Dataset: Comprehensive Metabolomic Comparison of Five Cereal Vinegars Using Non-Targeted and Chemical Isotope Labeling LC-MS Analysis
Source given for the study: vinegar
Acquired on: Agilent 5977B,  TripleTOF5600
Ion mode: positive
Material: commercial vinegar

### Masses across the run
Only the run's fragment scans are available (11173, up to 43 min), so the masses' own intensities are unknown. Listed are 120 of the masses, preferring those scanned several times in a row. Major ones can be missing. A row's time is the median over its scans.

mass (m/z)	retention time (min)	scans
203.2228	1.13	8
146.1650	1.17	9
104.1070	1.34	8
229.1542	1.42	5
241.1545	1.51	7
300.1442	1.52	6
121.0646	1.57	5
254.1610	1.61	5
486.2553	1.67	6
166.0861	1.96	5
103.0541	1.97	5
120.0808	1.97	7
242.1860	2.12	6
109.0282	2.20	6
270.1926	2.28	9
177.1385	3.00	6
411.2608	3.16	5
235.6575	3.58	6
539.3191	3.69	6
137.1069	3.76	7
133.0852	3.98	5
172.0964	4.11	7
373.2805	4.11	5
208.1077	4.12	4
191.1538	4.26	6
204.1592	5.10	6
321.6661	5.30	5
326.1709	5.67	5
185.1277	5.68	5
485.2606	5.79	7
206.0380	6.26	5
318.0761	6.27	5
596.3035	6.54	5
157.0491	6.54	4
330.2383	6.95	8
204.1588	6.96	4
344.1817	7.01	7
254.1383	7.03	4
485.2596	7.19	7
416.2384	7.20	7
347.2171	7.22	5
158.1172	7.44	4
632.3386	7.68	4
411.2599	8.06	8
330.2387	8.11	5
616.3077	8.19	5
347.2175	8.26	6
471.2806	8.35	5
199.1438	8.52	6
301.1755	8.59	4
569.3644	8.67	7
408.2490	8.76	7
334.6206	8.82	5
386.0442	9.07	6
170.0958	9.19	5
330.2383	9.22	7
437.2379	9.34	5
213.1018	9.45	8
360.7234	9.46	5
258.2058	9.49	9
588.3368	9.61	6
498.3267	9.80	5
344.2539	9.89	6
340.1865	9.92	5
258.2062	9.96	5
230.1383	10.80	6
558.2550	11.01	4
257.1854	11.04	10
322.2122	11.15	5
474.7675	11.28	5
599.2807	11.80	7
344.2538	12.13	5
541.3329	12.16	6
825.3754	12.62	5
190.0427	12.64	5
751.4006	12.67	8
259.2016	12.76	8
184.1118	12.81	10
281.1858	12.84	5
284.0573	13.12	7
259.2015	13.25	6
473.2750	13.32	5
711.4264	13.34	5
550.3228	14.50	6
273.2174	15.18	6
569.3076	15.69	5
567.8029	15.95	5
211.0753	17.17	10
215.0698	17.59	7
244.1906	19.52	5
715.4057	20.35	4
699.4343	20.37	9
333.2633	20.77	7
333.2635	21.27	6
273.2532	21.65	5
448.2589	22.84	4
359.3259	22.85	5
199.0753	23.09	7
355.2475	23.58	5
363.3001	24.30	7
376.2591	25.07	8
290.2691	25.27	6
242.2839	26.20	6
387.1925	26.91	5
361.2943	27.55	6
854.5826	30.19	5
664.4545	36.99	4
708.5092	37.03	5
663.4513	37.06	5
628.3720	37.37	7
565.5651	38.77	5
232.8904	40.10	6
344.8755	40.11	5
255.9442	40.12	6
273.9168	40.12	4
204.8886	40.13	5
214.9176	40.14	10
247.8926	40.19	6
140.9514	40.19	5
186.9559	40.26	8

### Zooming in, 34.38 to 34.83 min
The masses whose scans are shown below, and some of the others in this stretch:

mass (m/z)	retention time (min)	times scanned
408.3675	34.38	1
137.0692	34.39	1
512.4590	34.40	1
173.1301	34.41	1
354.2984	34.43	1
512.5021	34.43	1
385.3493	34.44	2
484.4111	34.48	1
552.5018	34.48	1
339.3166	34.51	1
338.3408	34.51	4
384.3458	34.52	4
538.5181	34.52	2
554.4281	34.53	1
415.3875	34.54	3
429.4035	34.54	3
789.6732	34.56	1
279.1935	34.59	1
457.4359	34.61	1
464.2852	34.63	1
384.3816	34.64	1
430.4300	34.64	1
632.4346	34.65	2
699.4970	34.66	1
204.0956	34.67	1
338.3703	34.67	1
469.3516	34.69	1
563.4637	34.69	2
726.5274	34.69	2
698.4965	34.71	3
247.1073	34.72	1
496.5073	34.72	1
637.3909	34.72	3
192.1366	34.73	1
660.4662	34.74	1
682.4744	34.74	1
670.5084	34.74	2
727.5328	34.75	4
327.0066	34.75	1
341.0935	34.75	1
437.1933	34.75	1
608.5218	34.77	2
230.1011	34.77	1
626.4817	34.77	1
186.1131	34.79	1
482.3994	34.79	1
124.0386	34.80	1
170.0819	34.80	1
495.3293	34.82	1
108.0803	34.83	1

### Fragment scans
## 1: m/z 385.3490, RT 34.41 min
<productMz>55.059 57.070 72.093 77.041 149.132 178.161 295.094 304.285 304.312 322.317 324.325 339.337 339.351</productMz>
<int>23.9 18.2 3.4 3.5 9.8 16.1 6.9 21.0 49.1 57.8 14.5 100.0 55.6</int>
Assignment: Ion formula probably C23H46NO3+. The selected precursor is its M+1 isotope peak.

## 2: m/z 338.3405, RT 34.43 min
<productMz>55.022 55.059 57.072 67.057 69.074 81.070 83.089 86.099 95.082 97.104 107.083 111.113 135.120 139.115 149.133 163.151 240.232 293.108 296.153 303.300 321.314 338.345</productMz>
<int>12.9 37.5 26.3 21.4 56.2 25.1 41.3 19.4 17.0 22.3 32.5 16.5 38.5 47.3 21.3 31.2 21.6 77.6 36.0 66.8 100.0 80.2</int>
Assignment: Mass differences fit NH3 to 321.314. Low-mass fragments fit 81.070 C6H9+. Formula: undetermined. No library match.

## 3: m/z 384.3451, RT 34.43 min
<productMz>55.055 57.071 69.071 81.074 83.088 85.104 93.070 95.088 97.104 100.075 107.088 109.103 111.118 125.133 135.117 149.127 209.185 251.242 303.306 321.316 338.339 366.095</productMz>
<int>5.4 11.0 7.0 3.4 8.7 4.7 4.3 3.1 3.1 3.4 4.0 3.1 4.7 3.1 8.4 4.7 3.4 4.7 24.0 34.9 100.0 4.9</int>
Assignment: Ion formula probably C23H46NO3+. A better scan would help confirm this.

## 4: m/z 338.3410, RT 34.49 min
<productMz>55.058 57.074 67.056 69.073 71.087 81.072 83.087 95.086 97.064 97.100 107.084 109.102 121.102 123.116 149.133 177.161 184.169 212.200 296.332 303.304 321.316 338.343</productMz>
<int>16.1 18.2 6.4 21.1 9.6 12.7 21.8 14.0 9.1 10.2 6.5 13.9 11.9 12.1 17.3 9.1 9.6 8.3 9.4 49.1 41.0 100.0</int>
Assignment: Ion C22H44NO+, likely [M+H]+ of C22H43NO; structure open.
Annotated peaks:
- 95.086 C7H11+
- 97.064 C6H9O+
- 97.100 C7H13+
- 109.102 C8H13+
- 121.102 C9H13+
- 123.116 C9H15+
- 149.133 C11H17+
- 184.169 C11H22NO+
- 212.200 C13H26NO+
- 296.332 C20H42N+ (loss of C2H2O)
- 303.304 C22H39+ (loss of H2O + NH3)
- 321.316 C22H41O+ (loss of NH3)
- 338.343 C22H44NO+ precursor

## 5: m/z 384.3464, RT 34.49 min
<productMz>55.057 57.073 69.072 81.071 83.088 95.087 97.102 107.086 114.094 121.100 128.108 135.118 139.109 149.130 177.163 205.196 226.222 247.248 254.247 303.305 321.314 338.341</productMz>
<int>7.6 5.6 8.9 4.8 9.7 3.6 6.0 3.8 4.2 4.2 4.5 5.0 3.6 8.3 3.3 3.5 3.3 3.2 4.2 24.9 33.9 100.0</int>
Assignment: Ion C23H46NO3+, likely [M+H]+ of C23H45NO3; structure open.
Annotated peaks:
- 81.071 C6H9+
- 97.102 C7H13+
- 121.100 C9H13+
- 128.108 C7H14NO+
- 135.118 C10H15+
- 254.247 C16H32NO+
- 303.305 C22H39+
- 321.314 C22H41O+ (loss of CH5NO2)
- 338.341 C22H44NO+ (loss of CH2O2)

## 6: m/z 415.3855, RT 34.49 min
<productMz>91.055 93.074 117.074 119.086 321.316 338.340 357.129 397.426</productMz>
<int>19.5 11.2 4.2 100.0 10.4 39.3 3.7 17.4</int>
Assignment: Low-mass fragments fit 119.086 C9H11+, 91.055 C7H7+. Tentative formulas, best first: C24H51N2O3+ 0.23. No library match.

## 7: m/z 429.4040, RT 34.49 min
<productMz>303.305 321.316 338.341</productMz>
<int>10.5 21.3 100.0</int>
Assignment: The ion is C25H53N2O3+.
Annotated peaks:
- 303.305 C22H39+
- 321.316 C22H41O+
- 338.341 C22H44NO+ (loss of C3H9NO2)

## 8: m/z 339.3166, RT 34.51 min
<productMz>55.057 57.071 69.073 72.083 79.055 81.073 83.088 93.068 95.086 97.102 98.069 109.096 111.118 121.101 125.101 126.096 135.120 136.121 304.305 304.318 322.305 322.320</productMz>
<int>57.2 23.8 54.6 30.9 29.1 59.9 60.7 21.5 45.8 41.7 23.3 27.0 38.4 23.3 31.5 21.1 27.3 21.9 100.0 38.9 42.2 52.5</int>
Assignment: Low-mass fragments fit 121.101 C9H13+, 111.118 C8H15+, 97.102 C7H13+, 95.086 C7H11+, 79.055 C6H7+. Formula: undetermined. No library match.

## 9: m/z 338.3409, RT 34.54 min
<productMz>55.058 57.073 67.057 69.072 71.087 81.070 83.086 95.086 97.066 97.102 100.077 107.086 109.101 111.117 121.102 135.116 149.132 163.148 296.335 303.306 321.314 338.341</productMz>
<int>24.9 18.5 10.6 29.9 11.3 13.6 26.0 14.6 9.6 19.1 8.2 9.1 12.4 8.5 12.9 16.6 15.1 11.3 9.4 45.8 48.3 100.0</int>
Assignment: Ion C22H44NO+, likely [M+H]+ of C22H43NO; structure open.
Annotated peaks:
- 81.070 C6H9+
- 83.086 C6H11+
- 95.086 C7H11+
- 97.102 C7H13+
- 107.086 C8H11+
- 109.101 C8H13+
- 111.117 C8H15+
- 121.102 C9H13+
- 135.116 C10H15+
- 149.132 C11H17+
- 163.148 C12H19+
- 303.306 C22H39+ (loss of H2O + NH3)
- 321.314 C22H41O+ (loss of NH3)
- 338.341 C22H44NO+ precursor

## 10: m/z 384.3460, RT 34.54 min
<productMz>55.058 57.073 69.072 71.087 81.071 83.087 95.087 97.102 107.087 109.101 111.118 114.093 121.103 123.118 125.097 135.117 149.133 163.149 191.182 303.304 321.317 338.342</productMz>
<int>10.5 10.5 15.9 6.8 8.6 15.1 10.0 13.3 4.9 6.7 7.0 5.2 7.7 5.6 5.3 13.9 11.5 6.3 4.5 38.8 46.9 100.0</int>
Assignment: Ion C23H46NO3+, likely [M+H]+ of C23H45NO3; structure open.
Annotated peaks:
- 95.087 C7H11+
- 97.102 C7H13+
- 109.101 C8H13+
- 123.118 C9H15+
- 125.097 C8H13O+
- 135.117 C10H15+
- 149.133 C11H17+
- 163.149 C12H19+
- 303.304 C22H39+
- 321.317 C22H41O+ (loss of CH5NO2)
- 338.342 C22H44NO+ (loss of CH2O2)

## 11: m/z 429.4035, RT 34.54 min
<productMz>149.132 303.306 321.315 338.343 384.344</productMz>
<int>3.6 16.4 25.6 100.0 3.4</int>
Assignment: The ion is C25H53N2O3+.
Annotated peaks:
- 303.306 C22H39+
- 321.315 C22H41O+
- 338.343 C22H44NO+ (loss of C3H9NO2)

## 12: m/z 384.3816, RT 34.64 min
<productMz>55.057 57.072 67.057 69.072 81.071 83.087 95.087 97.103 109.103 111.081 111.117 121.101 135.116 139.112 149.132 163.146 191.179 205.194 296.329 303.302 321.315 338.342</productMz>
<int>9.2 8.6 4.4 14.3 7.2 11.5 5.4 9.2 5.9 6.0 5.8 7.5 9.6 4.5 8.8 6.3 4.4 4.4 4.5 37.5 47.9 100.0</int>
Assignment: Ion C24H50NO2+, likely [M+H]+ of C24H49NO2; structure open.
Annotated peaks:
- 81.071 C6H9+
- 83.087 C6H11+
- 95.087 C7H11+
- 111.081 C7H11O+
- 111.117 C8H15+
- 121.101 C9H13+
- 135.116 C10H15+
- 139.112 C9H15O+
- 149.132 C11H17+
- 191.179 C14H23+
- 205.194 C15H25+
- 321.315 C22H41O+
- 338.342 C22H44NO+ (loss of C2H6O)

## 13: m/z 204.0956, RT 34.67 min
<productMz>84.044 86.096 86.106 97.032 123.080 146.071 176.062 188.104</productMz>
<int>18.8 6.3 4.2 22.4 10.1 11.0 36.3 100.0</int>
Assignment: Low-mass fragments fit 84.044 C4H6NO+. Formula: undetermined. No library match.

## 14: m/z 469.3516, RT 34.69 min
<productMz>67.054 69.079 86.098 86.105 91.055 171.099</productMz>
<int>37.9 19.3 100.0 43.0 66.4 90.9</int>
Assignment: Low-mass fragments fit 91.055 C7H7+, 67.054 C5H7+. Formula: undetermined. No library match.

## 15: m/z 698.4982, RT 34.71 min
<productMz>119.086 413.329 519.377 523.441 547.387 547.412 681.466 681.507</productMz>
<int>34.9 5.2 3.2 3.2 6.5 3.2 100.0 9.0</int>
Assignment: Ion formula probably C42H68NO7+.

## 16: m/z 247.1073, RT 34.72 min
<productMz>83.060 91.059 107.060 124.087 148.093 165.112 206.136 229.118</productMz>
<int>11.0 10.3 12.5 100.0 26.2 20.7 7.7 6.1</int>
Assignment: Tentative formulas, best first: C13H15N2O3+ 0.60. Top candidate: [M+H]+ of C13H14N2O3. If C13H15N2O3+: fragments: 107.060 C6H7N2+, 83.060 C4H7N2+. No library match.

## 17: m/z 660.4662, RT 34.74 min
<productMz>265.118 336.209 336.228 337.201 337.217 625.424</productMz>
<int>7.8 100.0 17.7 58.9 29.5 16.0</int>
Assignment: Tentative formulas, best first: C35H66NO10+ 0.35. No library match.

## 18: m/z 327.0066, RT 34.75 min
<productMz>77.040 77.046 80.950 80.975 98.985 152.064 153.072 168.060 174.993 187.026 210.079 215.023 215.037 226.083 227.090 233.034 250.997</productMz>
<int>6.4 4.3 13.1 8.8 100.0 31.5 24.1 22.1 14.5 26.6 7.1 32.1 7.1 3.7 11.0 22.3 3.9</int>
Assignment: Ion formula probably C9H19Cl3O4P+. This spectrum alone may not be enough to confirm it.

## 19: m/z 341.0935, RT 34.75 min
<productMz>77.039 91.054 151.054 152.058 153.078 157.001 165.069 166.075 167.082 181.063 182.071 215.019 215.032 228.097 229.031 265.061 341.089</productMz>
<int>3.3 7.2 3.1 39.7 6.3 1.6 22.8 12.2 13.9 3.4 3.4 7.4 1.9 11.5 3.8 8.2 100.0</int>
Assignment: Low-mass fragments fit 91.054 C7H7+, 77.039 C6H5+. Formula: undetermined. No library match.

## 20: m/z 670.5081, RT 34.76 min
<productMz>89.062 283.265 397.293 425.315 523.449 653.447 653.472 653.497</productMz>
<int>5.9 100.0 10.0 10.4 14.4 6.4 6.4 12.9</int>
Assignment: Tentatively CCCCCCCCCCCCCCCC(=O)OCCOCCOCCOCCOCCOCCOCCOCCOCCO or a related isomer (C34H68O11, [M+NH4]+). A better scan would help confirm this.
Annotated peaks:
- 283.265 C18H35O2+

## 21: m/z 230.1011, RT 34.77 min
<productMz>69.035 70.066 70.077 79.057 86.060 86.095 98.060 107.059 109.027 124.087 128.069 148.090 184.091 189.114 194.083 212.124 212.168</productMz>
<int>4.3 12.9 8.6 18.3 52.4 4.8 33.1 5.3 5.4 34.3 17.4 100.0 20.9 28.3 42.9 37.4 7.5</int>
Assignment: Ion formula probably C10H16NO5+. This spectrum alone may not be enough to confirm it.

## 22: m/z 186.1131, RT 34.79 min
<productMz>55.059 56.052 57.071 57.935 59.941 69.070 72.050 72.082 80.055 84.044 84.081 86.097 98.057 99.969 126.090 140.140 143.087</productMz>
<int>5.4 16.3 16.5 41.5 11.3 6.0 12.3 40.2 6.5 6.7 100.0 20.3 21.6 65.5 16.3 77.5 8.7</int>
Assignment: Mass differences fit C5H7NO3 to 57.071. Low-mass fragments fit 86.097 C5H12N+, 84.081 C5H10N+, 69.070 C5H9+, 57.071 C4H9+. Formula: undetermined. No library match.

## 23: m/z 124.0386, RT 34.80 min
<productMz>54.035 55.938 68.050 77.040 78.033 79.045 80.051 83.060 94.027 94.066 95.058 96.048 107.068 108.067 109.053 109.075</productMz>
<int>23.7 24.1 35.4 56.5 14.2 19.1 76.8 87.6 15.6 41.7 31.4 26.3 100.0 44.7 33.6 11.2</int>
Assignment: Ion C6H6NO2+, likely [M+H]+ of C6H5NO2; structure open.

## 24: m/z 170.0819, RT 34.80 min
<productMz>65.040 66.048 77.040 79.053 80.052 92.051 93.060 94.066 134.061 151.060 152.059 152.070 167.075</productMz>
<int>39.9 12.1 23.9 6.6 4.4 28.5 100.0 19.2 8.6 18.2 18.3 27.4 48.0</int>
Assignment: Ion formula probably C8H12NO3+. This spectrum alone may not be enough to confirm it. Much of the strong signal is not assigned to this ion.

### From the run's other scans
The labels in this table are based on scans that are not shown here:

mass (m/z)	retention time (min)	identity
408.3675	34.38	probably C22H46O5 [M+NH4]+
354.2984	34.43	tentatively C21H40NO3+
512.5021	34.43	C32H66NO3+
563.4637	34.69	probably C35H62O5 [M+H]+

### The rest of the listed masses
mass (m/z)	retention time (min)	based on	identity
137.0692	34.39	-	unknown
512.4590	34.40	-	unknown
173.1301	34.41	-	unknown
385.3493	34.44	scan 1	perhaps an isotope peak of C23H46NO3+
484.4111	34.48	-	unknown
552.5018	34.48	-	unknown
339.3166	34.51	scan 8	unknown
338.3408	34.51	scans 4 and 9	probably C22H43NO [M+H]+
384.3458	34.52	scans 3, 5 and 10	probably C23H45NO3 [M+H]+
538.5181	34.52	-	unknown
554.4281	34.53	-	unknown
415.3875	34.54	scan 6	unknown
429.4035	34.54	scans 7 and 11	C25H53N2O3+
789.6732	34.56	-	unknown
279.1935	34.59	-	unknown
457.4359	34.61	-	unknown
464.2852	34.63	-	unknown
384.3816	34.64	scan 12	probably C24H49NO2 [M+H]+
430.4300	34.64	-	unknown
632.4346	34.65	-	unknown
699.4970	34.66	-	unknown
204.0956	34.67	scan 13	unknown
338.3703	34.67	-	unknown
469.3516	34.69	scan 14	unknown
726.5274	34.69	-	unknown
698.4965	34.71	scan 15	tentatively C42H68NO7+
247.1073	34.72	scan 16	unknown
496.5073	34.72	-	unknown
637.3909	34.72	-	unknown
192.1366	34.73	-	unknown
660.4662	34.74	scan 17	unknown
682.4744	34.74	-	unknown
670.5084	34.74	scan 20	tentatively CCCCCCCCCCCCCCCC(=O)OCCOCCOCCOCCOCCOCCOCCOCCOCCO or an isomer, C34H68O11 [M+NH4]+, usually a lab contaminant
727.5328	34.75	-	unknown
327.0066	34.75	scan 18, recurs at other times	tentatively C9H19Cl3O4P+ (perhaps background, or a peak's tail)
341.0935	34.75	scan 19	unknown
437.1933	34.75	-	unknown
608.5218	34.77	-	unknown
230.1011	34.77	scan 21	tentatively C10H16NO5+
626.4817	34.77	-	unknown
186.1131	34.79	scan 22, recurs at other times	unknown (perhaps background, or a peak's tail)
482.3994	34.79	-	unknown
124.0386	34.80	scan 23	probably C6H5NO2 [M+H]+
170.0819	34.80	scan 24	tentatively C8H12NO3+ (the spectrum may be mixed)
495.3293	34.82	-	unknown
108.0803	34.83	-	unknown